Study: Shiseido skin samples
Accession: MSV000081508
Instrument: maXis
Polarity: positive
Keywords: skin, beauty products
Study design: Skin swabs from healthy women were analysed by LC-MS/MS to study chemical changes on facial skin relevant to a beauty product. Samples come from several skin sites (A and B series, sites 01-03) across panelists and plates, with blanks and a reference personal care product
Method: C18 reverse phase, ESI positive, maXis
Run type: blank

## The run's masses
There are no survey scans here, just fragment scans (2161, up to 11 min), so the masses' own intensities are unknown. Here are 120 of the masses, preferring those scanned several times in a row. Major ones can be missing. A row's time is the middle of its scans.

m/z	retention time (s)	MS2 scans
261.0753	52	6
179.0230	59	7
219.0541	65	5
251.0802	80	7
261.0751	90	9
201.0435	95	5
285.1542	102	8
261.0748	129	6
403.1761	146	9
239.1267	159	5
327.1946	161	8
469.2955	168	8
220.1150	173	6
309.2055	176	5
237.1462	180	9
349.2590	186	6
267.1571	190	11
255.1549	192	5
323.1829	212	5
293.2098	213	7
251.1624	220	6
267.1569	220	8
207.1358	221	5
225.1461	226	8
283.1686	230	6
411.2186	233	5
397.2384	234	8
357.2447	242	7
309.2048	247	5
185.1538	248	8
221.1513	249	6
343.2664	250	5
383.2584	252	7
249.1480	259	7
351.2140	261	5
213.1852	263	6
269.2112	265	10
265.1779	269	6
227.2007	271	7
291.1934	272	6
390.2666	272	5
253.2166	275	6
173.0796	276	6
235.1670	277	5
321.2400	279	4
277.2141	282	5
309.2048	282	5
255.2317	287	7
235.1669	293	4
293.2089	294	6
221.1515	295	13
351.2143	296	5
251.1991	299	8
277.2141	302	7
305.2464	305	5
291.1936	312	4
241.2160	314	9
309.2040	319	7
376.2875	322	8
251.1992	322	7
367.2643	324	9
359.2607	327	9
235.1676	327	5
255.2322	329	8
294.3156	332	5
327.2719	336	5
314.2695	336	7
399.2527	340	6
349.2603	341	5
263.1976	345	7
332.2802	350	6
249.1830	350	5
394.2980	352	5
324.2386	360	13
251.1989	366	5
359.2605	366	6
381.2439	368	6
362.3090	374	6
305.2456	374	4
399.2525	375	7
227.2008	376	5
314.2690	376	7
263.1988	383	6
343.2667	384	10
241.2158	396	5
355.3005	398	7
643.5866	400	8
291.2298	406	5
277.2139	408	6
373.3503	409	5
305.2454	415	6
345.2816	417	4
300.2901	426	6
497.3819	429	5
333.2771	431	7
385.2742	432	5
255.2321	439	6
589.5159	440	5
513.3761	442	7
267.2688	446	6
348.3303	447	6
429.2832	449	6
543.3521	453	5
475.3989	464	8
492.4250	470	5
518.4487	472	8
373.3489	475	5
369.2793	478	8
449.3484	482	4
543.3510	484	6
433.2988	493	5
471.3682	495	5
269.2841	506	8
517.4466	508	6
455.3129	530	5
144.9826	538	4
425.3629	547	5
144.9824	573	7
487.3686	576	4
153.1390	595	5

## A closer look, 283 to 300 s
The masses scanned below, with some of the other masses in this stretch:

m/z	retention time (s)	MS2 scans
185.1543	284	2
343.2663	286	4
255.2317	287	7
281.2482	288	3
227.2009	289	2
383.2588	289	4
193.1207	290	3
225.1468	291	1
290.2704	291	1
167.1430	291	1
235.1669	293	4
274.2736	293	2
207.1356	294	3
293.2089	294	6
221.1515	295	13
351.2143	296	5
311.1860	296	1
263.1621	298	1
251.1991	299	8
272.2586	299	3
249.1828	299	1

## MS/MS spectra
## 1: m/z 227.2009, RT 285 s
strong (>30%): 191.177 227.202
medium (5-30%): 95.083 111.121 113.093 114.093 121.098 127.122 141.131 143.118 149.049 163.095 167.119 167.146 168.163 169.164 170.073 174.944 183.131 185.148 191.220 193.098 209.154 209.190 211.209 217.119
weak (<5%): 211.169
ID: Ion formula C14H27O2+; adduct and structure open. A better scan would help confirm this. Much of the strong signal is not assigned to this ion.

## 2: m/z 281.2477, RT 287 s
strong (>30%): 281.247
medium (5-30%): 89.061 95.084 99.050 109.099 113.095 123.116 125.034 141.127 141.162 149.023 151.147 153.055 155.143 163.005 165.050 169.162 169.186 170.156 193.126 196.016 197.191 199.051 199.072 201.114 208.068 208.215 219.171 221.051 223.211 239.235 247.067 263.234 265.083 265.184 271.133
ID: Ion formula probably C18H33O2+.

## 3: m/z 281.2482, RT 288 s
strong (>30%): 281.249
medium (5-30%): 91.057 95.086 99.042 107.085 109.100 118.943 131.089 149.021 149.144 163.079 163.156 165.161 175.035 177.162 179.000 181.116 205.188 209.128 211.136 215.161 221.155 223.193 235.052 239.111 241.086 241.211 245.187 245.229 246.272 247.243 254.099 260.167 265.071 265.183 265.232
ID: Ion formula C18H33O2+; adduct and structure open. A better scan would help confirm this.

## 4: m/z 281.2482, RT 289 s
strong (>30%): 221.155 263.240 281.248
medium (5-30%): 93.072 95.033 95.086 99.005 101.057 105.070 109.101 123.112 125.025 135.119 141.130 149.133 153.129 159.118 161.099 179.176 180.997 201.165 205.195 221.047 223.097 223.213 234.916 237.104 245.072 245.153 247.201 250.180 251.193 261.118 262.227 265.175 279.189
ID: Ion formula C18H33O2+; adduct and structure open. Much of the strong signal is not assigned to this ion.

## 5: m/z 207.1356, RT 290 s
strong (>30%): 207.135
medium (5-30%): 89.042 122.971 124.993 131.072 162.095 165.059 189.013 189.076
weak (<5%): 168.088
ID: Ion formula C11H20NaO2+; adduct and structure open. Another ion of the same compound would help confirm this.

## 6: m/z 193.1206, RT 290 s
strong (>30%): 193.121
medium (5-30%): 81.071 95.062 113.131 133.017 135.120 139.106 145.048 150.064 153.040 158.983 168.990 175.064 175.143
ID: Low-mass fragments fit 113.131 C8H17+, 81.071 C6H9+. No formula scored well. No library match.

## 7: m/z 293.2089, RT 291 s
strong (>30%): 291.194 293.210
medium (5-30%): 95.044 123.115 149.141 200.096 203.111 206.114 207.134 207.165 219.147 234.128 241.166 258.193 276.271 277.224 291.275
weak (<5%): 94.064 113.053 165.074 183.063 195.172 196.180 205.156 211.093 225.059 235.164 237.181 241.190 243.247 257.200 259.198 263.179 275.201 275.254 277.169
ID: Ion formula C16H30NaO3+; adduct and structure open. Another ion of the same compound would help confirm this.

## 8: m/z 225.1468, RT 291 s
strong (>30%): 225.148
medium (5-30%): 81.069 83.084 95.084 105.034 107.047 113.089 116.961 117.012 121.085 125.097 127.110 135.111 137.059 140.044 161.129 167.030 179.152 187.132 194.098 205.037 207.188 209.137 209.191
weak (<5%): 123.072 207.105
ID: Mass differences fit CH2O2 + H2O to 161.129. Low-mass fragments fit 121.085 C5H13O3+, 83.084 C6H11+. No formula scored well. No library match.

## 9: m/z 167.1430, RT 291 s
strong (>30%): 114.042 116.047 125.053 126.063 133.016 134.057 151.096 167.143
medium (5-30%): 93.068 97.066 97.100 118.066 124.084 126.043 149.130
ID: Ion formula C11H19O+; adduct and structure open. Another ion of the same compound would help confirm this. Much of the strong signal is not assigned to this ion.

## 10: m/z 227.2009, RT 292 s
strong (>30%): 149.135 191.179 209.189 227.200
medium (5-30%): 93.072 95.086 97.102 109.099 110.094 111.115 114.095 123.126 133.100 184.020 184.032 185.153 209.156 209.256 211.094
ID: C14H27O2+; most likely C14H26O2 as [M+H]+. No structure assigned.

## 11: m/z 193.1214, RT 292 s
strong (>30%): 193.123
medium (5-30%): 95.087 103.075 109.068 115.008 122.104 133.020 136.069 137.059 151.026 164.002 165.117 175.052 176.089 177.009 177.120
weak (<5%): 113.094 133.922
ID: Mass differences fit C4H8 to 137.059. Low-mass fragments fit 95.087 C7H11+. No formula scored well. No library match.

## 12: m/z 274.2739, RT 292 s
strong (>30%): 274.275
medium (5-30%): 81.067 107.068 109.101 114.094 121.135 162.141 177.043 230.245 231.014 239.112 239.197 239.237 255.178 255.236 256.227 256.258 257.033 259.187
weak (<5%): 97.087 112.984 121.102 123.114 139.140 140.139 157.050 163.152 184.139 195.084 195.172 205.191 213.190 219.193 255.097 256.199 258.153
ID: Ion formula probably C16H36NO2+.

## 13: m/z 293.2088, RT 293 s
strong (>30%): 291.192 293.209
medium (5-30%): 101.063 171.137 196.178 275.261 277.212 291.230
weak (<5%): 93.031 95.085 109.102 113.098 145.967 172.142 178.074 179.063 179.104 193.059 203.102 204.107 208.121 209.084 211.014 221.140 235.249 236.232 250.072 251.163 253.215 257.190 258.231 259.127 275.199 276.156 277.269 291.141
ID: Ion formula C16H30NaO3+; adduct and structure open. Another ion of the same compound would help confirm this.

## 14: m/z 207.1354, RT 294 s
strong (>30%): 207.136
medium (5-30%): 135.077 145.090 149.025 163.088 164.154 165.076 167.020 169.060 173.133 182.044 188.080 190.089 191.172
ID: Ion formula C11H20NaO2+; adduct and structure open. Another ion of the same compound would help confirm this.

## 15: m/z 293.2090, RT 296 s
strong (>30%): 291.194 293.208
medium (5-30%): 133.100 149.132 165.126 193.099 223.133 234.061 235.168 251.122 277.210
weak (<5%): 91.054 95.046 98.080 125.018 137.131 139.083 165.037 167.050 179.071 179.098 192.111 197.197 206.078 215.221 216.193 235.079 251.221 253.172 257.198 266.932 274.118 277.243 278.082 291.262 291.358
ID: Formula candidates: C18H29O3+ 0.56. If C18H29O3+: assigned product ions: 235.168 C15H23O2+, 223.133 C13H19O3+, 179.071 C10H11O3+, 165.126 C11H17O+, 149.132 C11H17+, 137.131 C10H17+, 133.100 C10H13+, 91.054 C7H7+. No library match.

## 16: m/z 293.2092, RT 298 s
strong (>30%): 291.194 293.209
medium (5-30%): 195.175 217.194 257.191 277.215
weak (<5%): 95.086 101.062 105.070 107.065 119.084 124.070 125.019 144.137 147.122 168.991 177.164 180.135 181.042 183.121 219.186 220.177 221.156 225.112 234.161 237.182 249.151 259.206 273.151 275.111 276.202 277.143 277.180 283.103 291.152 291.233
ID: Formula candidates: C18H29O3+ 0.26. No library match.

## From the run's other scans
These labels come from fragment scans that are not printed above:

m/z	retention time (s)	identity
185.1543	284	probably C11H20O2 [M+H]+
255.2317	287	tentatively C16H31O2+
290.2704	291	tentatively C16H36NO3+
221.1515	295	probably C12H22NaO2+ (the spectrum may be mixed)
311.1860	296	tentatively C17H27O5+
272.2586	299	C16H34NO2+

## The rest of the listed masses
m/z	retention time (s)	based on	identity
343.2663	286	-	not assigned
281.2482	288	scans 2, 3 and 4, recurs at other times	tentatively C18H33O2+ (perhaps background, or a peak's tail)
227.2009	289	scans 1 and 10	probably C14H26O2 [M+H]+
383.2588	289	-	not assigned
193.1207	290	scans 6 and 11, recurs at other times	not assigned (perhaps background, or a peak's tail)
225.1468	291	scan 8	not assigned
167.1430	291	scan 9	probably C11H19O+ (the spectrum may be mixed)
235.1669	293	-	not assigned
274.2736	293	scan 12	tentatively C16H36NO2+
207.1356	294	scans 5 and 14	probably C11H20NaO2+
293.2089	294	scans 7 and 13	probably C16H30NaO3+
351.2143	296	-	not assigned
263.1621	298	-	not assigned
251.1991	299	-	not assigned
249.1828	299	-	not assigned